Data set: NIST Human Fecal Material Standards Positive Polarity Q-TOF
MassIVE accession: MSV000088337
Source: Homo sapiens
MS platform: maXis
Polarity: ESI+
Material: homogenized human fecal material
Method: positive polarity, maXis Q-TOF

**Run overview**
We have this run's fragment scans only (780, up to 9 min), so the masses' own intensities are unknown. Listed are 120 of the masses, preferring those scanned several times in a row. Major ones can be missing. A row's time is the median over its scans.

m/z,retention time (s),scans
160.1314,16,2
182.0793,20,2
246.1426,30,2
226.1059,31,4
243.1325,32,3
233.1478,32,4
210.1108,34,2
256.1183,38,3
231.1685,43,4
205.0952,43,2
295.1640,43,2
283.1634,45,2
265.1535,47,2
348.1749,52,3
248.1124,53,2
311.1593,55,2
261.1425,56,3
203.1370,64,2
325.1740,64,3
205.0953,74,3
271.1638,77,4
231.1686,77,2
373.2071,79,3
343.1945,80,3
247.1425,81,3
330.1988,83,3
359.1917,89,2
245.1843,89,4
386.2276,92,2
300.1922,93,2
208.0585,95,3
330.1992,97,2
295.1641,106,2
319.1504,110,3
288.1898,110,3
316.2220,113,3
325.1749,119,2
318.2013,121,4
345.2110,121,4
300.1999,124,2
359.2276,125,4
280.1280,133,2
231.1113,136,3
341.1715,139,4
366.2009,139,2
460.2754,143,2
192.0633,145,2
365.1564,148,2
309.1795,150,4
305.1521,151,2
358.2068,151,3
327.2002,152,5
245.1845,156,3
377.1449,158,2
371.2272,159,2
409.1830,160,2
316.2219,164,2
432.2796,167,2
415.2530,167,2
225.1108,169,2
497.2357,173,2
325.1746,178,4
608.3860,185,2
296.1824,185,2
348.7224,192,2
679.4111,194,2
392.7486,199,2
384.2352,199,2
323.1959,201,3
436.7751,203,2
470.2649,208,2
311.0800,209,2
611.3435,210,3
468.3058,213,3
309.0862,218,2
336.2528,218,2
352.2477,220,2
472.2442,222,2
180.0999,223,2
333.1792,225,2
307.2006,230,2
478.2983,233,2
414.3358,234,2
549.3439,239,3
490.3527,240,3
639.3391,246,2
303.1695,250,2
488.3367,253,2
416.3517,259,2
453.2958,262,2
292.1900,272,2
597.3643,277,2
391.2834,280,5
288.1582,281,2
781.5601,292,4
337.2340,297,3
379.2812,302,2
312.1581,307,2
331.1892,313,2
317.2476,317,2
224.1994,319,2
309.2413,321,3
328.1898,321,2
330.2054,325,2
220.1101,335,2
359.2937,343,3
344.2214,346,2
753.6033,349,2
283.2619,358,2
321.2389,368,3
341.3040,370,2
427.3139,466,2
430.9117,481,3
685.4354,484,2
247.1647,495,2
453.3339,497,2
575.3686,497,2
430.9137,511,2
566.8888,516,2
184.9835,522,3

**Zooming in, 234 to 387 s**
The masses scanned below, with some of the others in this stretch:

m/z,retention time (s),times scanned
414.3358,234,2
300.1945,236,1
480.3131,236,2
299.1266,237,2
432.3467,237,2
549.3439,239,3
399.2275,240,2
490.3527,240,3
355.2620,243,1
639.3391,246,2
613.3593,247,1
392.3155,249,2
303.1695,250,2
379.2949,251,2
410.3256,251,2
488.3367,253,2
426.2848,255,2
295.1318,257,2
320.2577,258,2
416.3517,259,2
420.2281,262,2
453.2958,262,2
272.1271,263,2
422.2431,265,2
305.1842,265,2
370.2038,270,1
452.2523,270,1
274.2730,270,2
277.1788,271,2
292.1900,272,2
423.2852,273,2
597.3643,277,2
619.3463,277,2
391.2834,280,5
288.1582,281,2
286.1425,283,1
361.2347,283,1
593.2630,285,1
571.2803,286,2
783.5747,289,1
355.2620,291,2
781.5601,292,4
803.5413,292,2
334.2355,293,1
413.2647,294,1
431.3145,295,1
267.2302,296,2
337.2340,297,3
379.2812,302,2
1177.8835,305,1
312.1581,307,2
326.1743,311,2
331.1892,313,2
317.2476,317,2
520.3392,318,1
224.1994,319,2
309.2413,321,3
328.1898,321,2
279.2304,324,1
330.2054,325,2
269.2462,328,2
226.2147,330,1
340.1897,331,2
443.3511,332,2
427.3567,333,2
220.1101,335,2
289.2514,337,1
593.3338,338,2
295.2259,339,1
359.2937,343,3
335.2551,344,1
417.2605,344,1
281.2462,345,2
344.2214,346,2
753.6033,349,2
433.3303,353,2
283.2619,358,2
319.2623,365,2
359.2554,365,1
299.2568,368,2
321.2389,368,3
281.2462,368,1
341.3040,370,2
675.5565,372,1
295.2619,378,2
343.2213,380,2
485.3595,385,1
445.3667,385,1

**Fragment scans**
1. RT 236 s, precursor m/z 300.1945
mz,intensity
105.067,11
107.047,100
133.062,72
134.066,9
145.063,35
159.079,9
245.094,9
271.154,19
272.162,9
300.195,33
Ion formula C19H26NO2+; adduct and structure open.
Annotated peaks:
300.195 = C19H26NO2+ (precursor)
272.162 = C17H22NO2+ (loss of C2H4)
271.154 = C17H21NO2+•
159.079 = C11H11O+ (loss of C8H15NO)
145.063 = C10H9O+ (loss of C9H17NO)
133.062 = C9H9O+ (loss of C10H17NO)
107.047 = C7H7O+ (loss of C12H19NO)

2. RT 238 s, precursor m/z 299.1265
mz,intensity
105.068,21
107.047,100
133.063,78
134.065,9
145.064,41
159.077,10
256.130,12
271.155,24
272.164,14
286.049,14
[M+H]+ of C18H18O4; best candidate, uncertain: Enterolactone, O=C1OCC(Cc2cccc(O)c2)C1Cc1cccc(O)c1.
Annotated peaks:
145.064 = C10H9O+ (loss of C8H10O3)
133.063 = C9H9O+ (loss of C9H10O3)
107.047 = C7H7O+ (loss of C11H12O3)
105.068 = C8H9+ (loss of C10H10O4)
Chance of each structure for C18H18O4 [M+H]+:
Enterolactone, O=C1OCC(Cc2cccc(O)c2)C1Cc1cccc(O)c1: 0.58
4,5-bis[(3-hydroxyphenyl)methyl]oxolan-3-one, O=C1COC(Cc2cccc(O)c2)C1Cc1cccc(O)c1: 0.13
other: 0.29

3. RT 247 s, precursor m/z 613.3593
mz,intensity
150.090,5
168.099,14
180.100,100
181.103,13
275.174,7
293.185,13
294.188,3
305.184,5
Ion formula C33H49N4O7+; adduct and structure open. Likely class: Tetrapyrroles and derivatives.
Annotated peaks:
305.184 = C17H25N2O3+
275.174 = C21H23+
180.100 = C10H14NO2+
168.099 = C9H14NO2+
150.090 = C9H12NO+

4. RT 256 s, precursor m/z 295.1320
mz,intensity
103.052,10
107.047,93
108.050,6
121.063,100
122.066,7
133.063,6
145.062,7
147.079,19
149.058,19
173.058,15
Ion formula C19H19O3+; adduct and structure open.
Annotated peaks:
173.058 = C11H9O2+ (loss of C8H10O)
149.058 = C9H9O2+ (loss of C10H10O)
147.079 = C10H11O+ (loss of C9H8O2)
133.063 = C9H9O+ (loss of C10H10O2)
121.063 = C8H9O+ (loss of C11H10O2)
107.047 = C7H7O+ (loss of C12H12O2)
103.052 = C8H7+ (loss of C11H12O3)

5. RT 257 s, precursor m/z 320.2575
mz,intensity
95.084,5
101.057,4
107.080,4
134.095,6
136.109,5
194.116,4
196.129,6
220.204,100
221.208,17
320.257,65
Ion formula C20H34NO2+; adduct and structure open.
Annotated peaks:
320.257 = C20H34NO2+ (precursor)
220.204 = C15H26N+ (loss of C5H8O2)
194.116 = C11H16NO2+ (loss of C9H18)
136.109 = C9H14N+ (loss of C11H20O2)
134.095 = C9H12N+ (loss of C11H22O2)
95.084 = C7H11+

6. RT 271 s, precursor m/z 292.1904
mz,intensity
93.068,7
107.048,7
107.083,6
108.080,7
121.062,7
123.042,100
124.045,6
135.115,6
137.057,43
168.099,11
Ion formula C17H26NO3+; adduct and structure open.
Annotated peaks:
168.099 = C9H14NO2+ (loss of C8H12O)
135.115 = C10H15+ (loss of C7H11NO3)
123.042 = C7H7O2+ (loss of C10H19NO)
108.080 = C7H10N+ (loss of C10H16O3)
107.083 = C8H11+ (loss of C9H15NO3)
107.048 = C7H7O+ (loss of C10H19NO2)
93.068 = C7H9+ (loss of C10H17NO3)
Chance of each structure for C17H25NO3 [M+H]+:
N-[(3,4-dihydroxyphenyl)methyl]-8-methylnon-6-enamide, CC(C)C=CCCCCC(=O)NCc1ccc(O)c(O)c1: 0.27
C=CCCCCCCCC(=O)NCc1ccc(O)c(O)c1 (in silico): 0.04
other: 0.69

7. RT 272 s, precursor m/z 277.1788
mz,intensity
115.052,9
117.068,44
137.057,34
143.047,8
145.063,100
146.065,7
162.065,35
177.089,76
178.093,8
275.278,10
Ion formula C17H25O3+; adduct and structure open. Likely class: Phenols.
Annotated peaks:
177.089 = C11H13O2+ (loss of C6H12O)
162.065 = C10H10O2+•
145.063 = C10H9O+ (loss of C7H16O2)
143.047 = C10H7O+
137.057 = C8H9O2+ (loss of C9H16O)
117.068 = C9H9+ (loss of C8H16O3)
115.052 = C9H7+ (loss of C8H18O3)

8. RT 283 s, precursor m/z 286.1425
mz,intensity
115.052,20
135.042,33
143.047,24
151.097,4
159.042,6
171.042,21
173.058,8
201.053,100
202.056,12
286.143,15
Piperine, C17H19NO3, [M+H]+, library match (level 2). SMILES C1Oc2ccc(C=CC=CC(=O)N3CCCCC3)cc2O1. Belongs to Alkaloids and derivatives.
Annotated peaks:
286.143 = C17H20NO3+ (precursor)
201.053 = C12H9O3+ (piece *C(=O)C=CC=Cc1ccc2c(c1)OCO2)
173.058 = C11H9O2+ (piece *C=CC=Cc1ccc2c(c1)OCO2)
171.042 = C11H7O2+ (loss of C6H13NO)
159.042 = C10H7O2+ (loss of C7H13NO)
143.047 = C10H7O+ (loss of C7H13NO2)
135.042 = C8H7O2+ (loss of C9H13NO)
115.052 = C9H7+ (loss of C8H13NO3)

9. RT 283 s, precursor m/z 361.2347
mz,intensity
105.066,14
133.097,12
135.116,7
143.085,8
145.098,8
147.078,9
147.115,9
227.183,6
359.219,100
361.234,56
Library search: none. No confident formula. Low-mass fragments fit 147.115 C11H15+, 135.116 C10H15+.

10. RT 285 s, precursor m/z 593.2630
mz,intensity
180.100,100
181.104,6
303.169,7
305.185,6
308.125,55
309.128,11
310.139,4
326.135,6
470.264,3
Appears at about the same time as scan 8, and the two masses fit one molecule, C17H19NO3, as [M+H]+ there and [2M+Na]+ here. That would make the ion C34H38N2NaO6+.
Annotated peaks:
326.135 = C19H20NO4+
308.125 = C19H18NO3+
180.100 = C10H14NO2+

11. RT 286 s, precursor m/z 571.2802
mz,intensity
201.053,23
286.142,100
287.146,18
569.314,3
Elutes with scan 8, and together they fit one molecule, C17H19NO3, as [M+H]+ there and [2M+H]+ here. So this ion is probably C34H39N2O6+.
Annotated peaks:
286.142 = C17H20NO3+
201.053 = C12H9O3+

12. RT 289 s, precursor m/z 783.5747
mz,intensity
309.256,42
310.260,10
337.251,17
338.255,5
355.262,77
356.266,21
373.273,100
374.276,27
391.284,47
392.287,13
Tentative composition C48H79O8+. The call may need more than this one scan.

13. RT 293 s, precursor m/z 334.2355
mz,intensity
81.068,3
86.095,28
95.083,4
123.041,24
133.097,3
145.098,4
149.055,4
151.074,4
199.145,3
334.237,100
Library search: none. No confident formula. Low-mass fragments fit 86.095 C5H12N+.

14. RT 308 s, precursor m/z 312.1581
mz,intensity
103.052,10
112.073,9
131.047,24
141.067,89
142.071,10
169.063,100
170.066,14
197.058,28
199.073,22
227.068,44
Ion formula C19H22NO3+; adduct and structure open. Likely class: Benzodioxoles.
Annotated peaks:
227.068 = C14H11O3+ (loss of C5H11N)
199.073 = C13H11O2+ (loss of C6H11NO)
197.058 = C13H9O2+ (loss of C6H13NO)
169.063 = C12H9O+ (loss of C7H13NO2)
141.067 = C11H9+ (loss of C8H13NO3)
131.047 = C9H7O+ (loss of C10H15NO2)
112.073 = C6H10NO+
103.052 = C8H7+

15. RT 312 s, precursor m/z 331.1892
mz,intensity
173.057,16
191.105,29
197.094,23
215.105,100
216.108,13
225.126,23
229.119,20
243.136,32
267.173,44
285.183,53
Level 3: C20H26O4 | [M+H]+ | carnosol or isomer | CC(C)c1cc2c(c(O)c1O)C13CCCC(C)(C)C1CC2OC3=O. (Prenol lipids).
Annotated peaks:
285.183 = C19H25O2+ (loss of CH2O2)
267.173 = C19H23O+ (loss of CH2O2 + H2O)
243.136 = C16H19O2+ (loss of C4H8O2)
229.119 = C15H17O2+ (loss of C5H10O2)
225.126 = C16H17O+ (loss of C4H10O3)
215.105 = C14H15O2+ (loss of C6H12O2)
197.094 = C14H13O+ (loss of C6H14O3)
191.105 = C12H15O2+ (loss of C8H12O2)
173.057 = C11H9O2+ (loss of C9H18O2)

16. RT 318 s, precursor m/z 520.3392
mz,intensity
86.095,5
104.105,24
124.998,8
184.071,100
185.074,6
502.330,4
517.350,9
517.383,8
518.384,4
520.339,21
Level 3: LPC 18:2 | C26H50NO7P | [M+H]+.
Annotated peaks:
520.339 = C26H51NO7P+ (precursor)
184.071 = C5H15NO4P+
124.998 = C2H6O4P+
104.105 = C5H14NO+
86.095 = C5H12N+

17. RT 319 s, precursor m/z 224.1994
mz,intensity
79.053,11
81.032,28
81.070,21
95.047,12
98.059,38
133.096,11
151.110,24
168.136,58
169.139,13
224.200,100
Level 2: Pellitorine | C14H25NO | [M+H]+ | CCCCCC=CC=CC(O)=NCC(C)C Could also be FA 10:2 amide of isobutylamine. Belongs to Lipids and lipid-like molecules / Fatty Acyls.
Annotated peaks:
224.200 = C14H26NO+ (precursor)
168.136 = C10H18NO+ (loss of C4H8)
151.110 = C10H15O+ (loss of C4H11N)
98.059 = C5H8NO+ (loss of C9H18)
95.047 = C6H7O+ (loss of C8H19N)
81.070 = C6H9+ (loss of C8H17NO)
81.032 = C5H5O+ (loss of C9H21N)
79.053 = C6H7+ (loss of C8H19NO)

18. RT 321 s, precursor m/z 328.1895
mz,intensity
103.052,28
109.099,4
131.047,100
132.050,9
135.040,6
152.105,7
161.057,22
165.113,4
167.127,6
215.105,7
Ion formula C20H26NO3+; adduct and structure open.
Annotated peaks:
215.105 = C14H15O2+ (loss of C6H11NO)
161.057 = C10H9O2+ (loss of C10H17NO)
152.105 = C9H14NO+ (loss of C11H12O2)
131.047 = C9H7O+ (loss of C11H19NO2)
103.052 = C8H7+

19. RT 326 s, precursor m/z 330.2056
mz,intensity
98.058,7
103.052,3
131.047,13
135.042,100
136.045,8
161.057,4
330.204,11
Ion formula C20H28NO3+; adduct and structure open. Likely class: Benzodioxoles.
Annotated peaks:
330.204 = C20H28NO3+ (precursor)
161.057 = C10H9O2+ (loss of C10H19NO)
135.042 = C8H7O2+ (loss of C12H21NO)
131.047 = C9H7O+ (loss of C11H21NO2)
98.058 = C5H8NO+

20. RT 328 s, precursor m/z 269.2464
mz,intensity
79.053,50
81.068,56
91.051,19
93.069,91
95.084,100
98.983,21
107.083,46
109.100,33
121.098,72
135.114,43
Ion formula C17H33O2+; adduct and structure open.
Annotated peaks:
135.114 = C10H15+
109.100 = C8H13+ (loss of C9H20O2)
107.083 = C8H11+
95.084 = C7H11+ (loss of C10H22O2)
93.069 = C7H9+
81.068 = C6H9+ (loss of C11H24O2)
79.053 = C6H7+

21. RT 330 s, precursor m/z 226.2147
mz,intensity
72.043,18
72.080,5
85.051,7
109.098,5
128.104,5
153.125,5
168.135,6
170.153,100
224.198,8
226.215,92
Likely formula C14H27NO ([M+H]+, ion C14H28NO+).
Annotated peaks:
226.215 = C14H28NO+ (precursor)
170.153 = C10H20NO+ (loss of C4H8)
168.135 = C10H18NO+ (loss of C4H10)
153.125 = C10H17O+ (loss of C4H11N)
128.104 = C7H14NO+ (loss of C7H14)
72.080 = C4H10N+ (loss of C10H18O)
72.043 = C3H6NO+ (loss of C11H22)

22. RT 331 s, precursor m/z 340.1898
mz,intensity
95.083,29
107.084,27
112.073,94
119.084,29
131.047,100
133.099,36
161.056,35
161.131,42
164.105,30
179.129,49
Ion formula C21H26NO3+; adduct and structure open. Likely class: Benzodioxoles.
Annotated peaks:
179.129 = C11H17NO+•
164.105 = C10H14NO+ (loss of C11H12O2)
161.131 = C12H17+ (loss of C9H9NO3)
133.099 = C10H13+
131.047 = C9H7O+
119.084 = C9H11+
107.084 = C8H11+

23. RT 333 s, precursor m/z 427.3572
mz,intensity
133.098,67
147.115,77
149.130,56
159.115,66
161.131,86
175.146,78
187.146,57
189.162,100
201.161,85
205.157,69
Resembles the [M+H]+ spectrum of 3-Hydroxy-11-ursen-28,13-olide (CC1CCC23CCC4(C)C5(C)CCC6C(C)(C)C(O)CCC6(C)C5C=CC4(OC2=O)C3C1C, m/z 455.3520); the precursor differs by -CO. Likely C29H46O2, observed as [M+H]+. The link is tentative.
Annotated peaks:
201.161 = C15H21+
189.162 = C14H21+
187.146 = C14H19+
175.146 = C13H19+
161.131 = C12H17+
159.115 = C12H15+
149.130 = C11H17+
147.115 = C11H15+

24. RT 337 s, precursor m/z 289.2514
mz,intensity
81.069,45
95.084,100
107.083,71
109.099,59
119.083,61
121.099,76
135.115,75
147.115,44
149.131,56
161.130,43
Ion formula C20H33O+; adduct and structure open.
Annotated peaks:
161.130 = C12H17+ (loss of C8H16O)
149.131 = C11H17+ (loss of C9H16O)
147.115 = C11H15+ (loss of C9H18O)
135.115 = C10H15+ (loss of C10H18O)
121.099 = C9H13+ (loss of C11H20O)
119.083 = C9H11+ (loss of C11H22O)
109.099 = C8H13+ (loss of C12H20O)
107.083 = C8H11+ (loss of C12H22O)
95.084 = C7H11+ (loss of C13H22O)
81.069 = C6H9+

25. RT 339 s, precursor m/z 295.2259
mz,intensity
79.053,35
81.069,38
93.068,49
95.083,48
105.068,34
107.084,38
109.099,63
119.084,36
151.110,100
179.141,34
Likely formula C18H30O3 ([M+H]+, ion C18H31O3+).
Annotated peaks:
179.141 = C12H19O+ (loss of C6H12O2)
151.110 = C10H15O+ (loss of C8H16O2)
119.084 = C9H11+ (loss of C9H20O3)
109.099 = C8H13+ (loss of C10H18O3)
107.084 = C8H11+ (loss of C10H20O3)
105.068 = C8H9+ (loss of C10H22O3)
95.083 = C7H11+
93.068 = C7H9+
81.069 = C6H9+
79.053 = C6H7+

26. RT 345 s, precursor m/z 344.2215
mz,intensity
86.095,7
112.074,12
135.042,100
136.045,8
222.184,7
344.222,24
[M+H]+ of Piperolein B (C21H29NO3); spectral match. O=C(CCCCCCC=Cc1ccc2c(c1)OCO2)N1CCCCC1.
Annotated peaks:
344.222 = C21H30NO3+ (precursor)
222.184 = C14H24NO+ (piece *C=CCCCCCCC(=O)N1CCCCC1)
135.042 = C8H7O2+
112.074 = C6H10NO+ (piece *C(=O)N1CCCCC1)
86.095 = C5H12N+ (piece *N1CCCCC1)

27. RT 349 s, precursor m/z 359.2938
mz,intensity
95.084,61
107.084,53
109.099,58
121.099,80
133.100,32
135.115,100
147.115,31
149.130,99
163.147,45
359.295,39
Ion formula C24H39O2+; adduct and structure open. Likely class: Steroids and steroid derivatives.
Annotated peaks:
163.147 = C12H19+ (loss of C12H20O2)
149.130 = C11H17+
147.115 = C11H15+
135.115 = C10H15+
133.100 = C10H13+
121.099 = C9H13+
109.099 = C8H13+
107.084 = C8H11+
95.084 = C7H11+

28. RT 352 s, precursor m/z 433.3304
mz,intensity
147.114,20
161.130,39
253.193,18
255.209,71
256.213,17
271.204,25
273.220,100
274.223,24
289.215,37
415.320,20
Likely formula C27H44O4 ([M+H]+, ion C27H45O4+).
Annotated peaks:
273.220 = C19H29O+ (loss of C8H16O3)
271.204 = C19H27O+ (loss of C8H18O3)
255.209 = C19H27+ (loss of C8H18O4)
161.130 = C12H17+
147.114 = C11H15+

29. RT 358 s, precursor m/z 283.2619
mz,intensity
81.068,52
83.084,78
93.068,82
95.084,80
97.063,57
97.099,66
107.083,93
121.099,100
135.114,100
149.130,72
Ion formula C18H35O2+; adduct and structure open. Likely class: Fatty Acyls.
Annotated peaks:
149.130 = C11H17+
135.114 = C10H15+
121.099 = C9H13+
107.083 = C8H11+
97.099 = C7H13+ (loss of C11H22O2)
97.063 = C6H9O+ (loss of C12H26O)
95.084 = C7H11+ (loss of C11H24O2)
93.068 = C7H9+
83.084 = C6H11+
81.068 = C6H9+

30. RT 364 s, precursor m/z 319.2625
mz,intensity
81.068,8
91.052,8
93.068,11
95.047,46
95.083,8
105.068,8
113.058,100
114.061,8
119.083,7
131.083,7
Ion formula C21H35O2+; adduct and structure open.
Annotated peaks:
131.083 = C10H11+ (loss of C11H24O2)
113.058 = C6H9O2+
105.068 = C8H9+
95.083 = C7H11+
95.047 = C6H7O+
93.068 = C7H9+
91.052 = C7H7+
81.068 = C6H9+

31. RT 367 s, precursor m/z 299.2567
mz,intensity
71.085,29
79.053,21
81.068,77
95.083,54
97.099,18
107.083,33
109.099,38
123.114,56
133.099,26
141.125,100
[M+H]+ of C18H34O3; best candidate, uncertain: 10-Oxooctadecanoic acid, CCCCCCCCC(=O)CCCCCCCCC(=O)O. Likely class: Fatty Acyls.
Annotated peaks:
141.125 = C9H17O+ (loss of C9H18O2)
133.099 = C10H13+
123.114 = C9H15+ (loss of C9H20O3)
109.099 = C8H13+ (loss of C10H22O3)
107.083 = C8H11+
97.099 = C7H13+
95.083 = C7H11+
81.068 = C6H9+
79.053 = C6H7+
71.085 = C5H11+
Chance of each structure for C18H34O3 [M+H]+:
10-Oxooctadecanoic acid, CCCCCCCCC(=O)CCCCCCCCC(=O)O: 0.65
other: 0.35

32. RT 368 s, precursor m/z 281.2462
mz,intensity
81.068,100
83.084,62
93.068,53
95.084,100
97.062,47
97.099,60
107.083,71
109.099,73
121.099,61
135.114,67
Comes out with scan 31, and the two masses fit one molecule, C18H34O3, as [M+H]+ there and [M+H-H2O]+ here. A weak lead: FA 18:1;O, C18H34O3, [M+H-H2O]+.
Annotated peaks:
135.114 = C10H15+ (loss of C8H18O2)
121.099 = C9H13+ (loss of C9H20O2)
109.099 = C8H13+ (loss of C10H20O2)
107.083 = C8H11+ (loss of C10H22O2)
97.062 = C6H9O+ (loss of C12H24O)
95.084 = C7H11+ (loss of C11H22O2)
93.068 = C7H9+ (loss of C11H24O2)
83.084 = C6H11+ (loss of C12H22O2)
81.068 = C6H9+

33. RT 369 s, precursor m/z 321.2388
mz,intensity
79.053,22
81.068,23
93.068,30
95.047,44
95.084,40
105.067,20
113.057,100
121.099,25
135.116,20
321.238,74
Elutes with scan 31, and together they fit one molecule, C18H34O3, as [M+H]+ there and [M+Na]+ here. [M+Na]+ of C18H34O3; best candidate, uncertain: 10-Oxooctadecanoic acid, CCCCCCCCC(=O)CCCCCCCCC(=O)O. Likely class: Fatty Acyls. This ion alone may not settle the call.
Annotated peaks:
321.238 = C18H34NaO3+ (precursor)
135.116 = C10H15+
121.099 = C9H13+
113.057 = C6H9O2+
95.084 = C7H11+
95.047 = C6H7O+
93.068 = C7H9+
81.068 = C6H9+
79.053 = C6H7+

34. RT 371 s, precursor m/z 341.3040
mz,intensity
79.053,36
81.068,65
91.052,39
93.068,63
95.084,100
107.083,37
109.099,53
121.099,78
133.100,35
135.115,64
Ion formula C21H41O3+; adduct and structure open.
Annotated peaks:
135.115 = C10H15+
133.100 = C10H13+
121.099 = C9H13+
109.099 = C8H13+
107.083 = C8H11+
95.084 = C7H11+
93.068 = C7H9+
91.052 = C7H7+
81.068 = C6H9+
79.053 = C6H7+

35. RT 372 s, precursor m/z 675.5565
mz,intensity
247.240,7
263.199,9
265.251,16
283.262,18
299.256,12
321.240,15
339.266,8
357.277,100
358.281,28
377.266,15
Likely formula C42H74O6 ([M+H]+, ion C42H75O6+). Likely class: Steroids and steroid derivatives.
Annotated peaks:
377.266 = C23H37O4+
357.277 = C24H37O2+
339.266 = C24H35O+
321.240 = C20H33O3+
299.256 = C18H35O3+
283.262 = C18H35O2+
265.251 = C18H33O+
263.199 = C17H27O2+
247.240 = C18H31+
Chance of each structure for C42H74O6 [M+H]+:
CCCCCCC(O)CCCCCCCCCCC(=O)OC1CCC2(C)C(CCC3C2CC(O)C2(C)C(C(C)CCC(=O)O)CCC32)C1 (in silico): 0.08
CCCCCCC(O)CCCCCCCCCCC(=O)OC1CCC2(C)C(C1)CC(O)C1C2CCC2(C)C(C(C)CCC(=O)O)CCC12 (in silico): 0.06
other: 0.86

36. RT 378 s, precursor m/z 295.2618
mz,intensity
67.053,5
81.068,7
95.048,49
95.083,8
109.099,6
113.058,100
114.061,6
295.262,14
Likely formula C19H34O2 ([M+H]+, ion C19H35O2+).
Annotated peaks:
295.262 = C19H35O2+ (precursor)
113.058 = C6H9O2+ (loss of C13H26)
109.099 = C8H13+ (loss of C11H22O2)
95.048 = C6H7O+
81.068 = C6H9+
67.053 = C5H7+

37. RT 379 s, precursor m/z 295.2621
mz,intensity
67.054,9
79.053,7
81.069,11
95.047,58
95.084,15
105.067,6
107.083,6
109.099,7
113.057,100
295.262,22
Ion formula C19H35O2+; adduct and structure open.
Annotated peaks:
295.262 = C19H35O2+ (precursor)
113.057 = C6H9O2+ (loss of C13H26)
109.099 = C8H13+ (loss of C11H22O2)
95.084 = C7H11+
95.047 = C6H7O+
81.069 = C6H9+
79.053 = C6H7+
67.054 = C5H7+

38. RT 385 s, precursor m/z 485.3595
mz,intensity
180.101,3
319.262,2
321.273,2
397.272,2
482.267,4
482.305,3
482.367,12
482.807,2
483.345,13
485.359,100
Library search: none. No confident formula.

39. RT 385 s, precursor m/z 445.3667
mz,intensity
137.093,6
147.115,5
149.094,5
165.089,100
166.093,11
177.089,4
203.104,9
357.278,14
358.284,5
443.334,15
Likely formula C29H48O3 ([M+H]+, ion C29H49O3+). Likely class: Prenol lipids.
Annotated peaks:
203.104 = C13H15O2+
177.089 = C11H13O2+
165.089 = C10H13O2+
149.094 = C10H13O+
147.115 = C11H15+

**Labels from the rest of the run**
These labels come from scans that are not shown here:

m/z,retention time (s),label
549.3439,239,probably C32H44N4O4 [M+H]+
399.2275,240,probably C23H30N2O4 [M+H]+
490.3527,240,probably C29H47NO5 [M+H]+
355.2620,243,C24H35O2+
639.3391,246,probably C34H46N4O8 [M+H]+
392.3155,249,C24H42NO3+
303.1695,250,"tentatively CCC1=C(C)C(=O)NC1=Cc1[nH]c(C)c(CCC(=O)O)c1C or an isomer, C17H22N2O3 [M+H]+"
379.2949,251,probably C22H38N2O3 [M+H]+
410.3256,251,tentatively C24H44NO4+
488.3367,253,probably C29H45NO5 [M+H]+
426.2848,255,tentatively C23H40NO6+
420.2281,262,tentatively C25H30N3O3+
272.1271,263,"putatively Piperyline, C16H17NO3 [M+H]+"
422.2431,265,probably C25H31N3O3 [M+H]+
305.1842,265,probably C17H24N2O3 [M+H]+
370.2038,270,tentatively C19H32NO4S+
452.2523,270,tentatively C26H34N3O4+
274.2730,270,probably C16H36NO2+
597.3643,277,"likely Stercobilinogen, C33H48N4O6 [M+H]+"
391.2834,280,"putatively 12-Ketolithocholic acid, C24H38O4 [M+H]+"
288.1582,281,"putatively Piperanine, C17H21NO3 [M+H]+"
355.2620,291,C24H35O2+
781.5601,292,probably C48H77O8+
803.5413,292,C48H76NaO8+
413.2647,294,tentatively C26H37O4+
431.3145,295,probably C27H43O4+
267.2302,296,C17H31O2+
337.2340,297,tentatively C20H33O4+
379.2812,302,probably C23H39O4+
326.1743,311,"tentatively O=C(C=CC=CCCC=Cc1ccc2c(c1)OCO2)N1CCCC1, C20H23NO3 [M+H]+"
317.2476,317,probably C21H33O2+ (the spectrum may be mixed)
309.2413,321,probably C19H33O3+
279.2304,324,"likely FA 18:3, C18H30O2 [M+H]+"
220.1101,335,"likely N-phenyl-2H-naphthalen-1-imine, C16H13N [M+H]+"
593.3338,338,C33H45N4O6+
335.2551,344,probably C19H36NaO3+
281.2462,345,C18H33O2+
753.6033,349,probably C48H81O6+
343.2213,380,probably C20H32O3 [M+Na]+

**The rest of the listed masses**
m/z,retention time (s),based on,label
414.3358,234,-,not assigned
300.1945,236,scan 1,C19H26NO2+
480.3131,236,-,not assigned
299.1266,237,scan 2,"tentatively Enterolactone, C18H18O4 [M+H]+"
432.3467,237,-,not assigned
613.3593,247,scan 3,C33H49N4O7+
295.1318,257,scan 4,C19H19O3+
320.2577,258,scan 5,C20H34NO2+
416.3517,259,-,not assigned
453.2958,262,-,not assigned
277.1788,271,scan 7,C17H25O3+
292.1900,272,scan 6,C17H26NO3+
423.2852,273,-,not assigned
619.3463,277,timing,probably [M+Na]+ of the molecule that gives 597.3643 (likely Stercobilinogen)
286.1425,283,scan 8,"putatively Piperine, C17H19NO3 [M+H]+"
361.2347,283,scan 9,not assigned
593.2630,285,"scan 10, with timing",probably [2M+Na]+ of the molecule that gives 286.1425 (putatively Piperine)
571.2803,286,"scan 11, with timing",probably [2M+H]+ of the molecule that gives 286.1425 (putatively Piperine)
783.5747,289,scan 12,tentatively C48H79O8+
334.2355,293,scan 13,not assigned
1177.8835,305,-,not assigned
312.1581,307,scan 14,C19H22NO3+
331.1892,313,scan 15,"tentatively carnosol or an isomer, C20H26O4 [M+H]+"
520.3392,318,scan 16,"LPC 18:2, C26H50NO7P [M+H]+"
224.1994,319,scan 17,"putatively Pellitorine or an isomer, C14H25NO [M+H]+"
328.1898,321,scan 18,C20H26NO3+
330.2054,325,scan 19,C20H28NO3+
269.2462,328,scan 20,C17H33O2+
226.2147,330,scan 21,probably C14H27NO [M+H]+
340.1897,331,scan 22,C21H26NO3+
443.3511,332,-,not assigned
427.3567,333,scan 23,probably C29H46O2 [M+H]+
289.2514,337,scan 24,C20H33O+
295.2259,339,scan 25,probably C18H30O3 [M+H]+
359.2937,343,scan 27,C24H39O2+
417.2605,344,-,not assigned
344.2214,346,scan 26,"putatively Piperolein B, C21H29NO3 [M+H]+"
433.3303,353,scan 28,probably C27H44O4 [M+H]+
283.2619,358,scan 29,C18H35O2+
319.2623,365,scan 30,C21H35O2+
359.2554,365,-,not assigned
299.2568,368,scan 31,"tentatively 10-Oxooctadecanoic acid, C18H34O3 [M+H]+"
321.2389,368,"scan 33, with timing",probably [M+Na]+ of the molecule that gives 299.2568 (tentatively 10-Oxooctadecanoic acid)
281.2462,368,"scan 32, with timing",probably [M+H-H2O]+ of the molecule that gives 299.2568 (tentatively 10-Oxooctadecanoic acid)
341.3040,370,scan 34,C21H41O3+
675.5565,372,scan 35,probably C42H74O6 [M+H]+
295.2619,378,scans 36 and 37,probably C19H34O2 [M+H]+
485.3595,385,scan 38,not assigned
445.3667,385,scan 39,probably C29H48O3 [M+H]+

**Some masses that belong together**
- At 277 s, 2 masses probably come from one molecule, likely Stercobilinogen (C33H48N4O6): 597.3643 [M+H]+ and 619.3463 [M+Na]+.
- At 283 s, 3 masses probably come from one molecule, putatively Piperine (C17H19NO3): 286.1425 [M+H]+, 571.2803 [2M+H]+ and 593.2630 [2M+Na]+.
- At 368 s, 3 masses probably come from one molecule, tentatively 10-Oxooctadecanoic acid (C18H34O3): 299.2568 [M+H]+, 321.2389 [M+Na]+ and 281.2462 [M+H-H2O]+.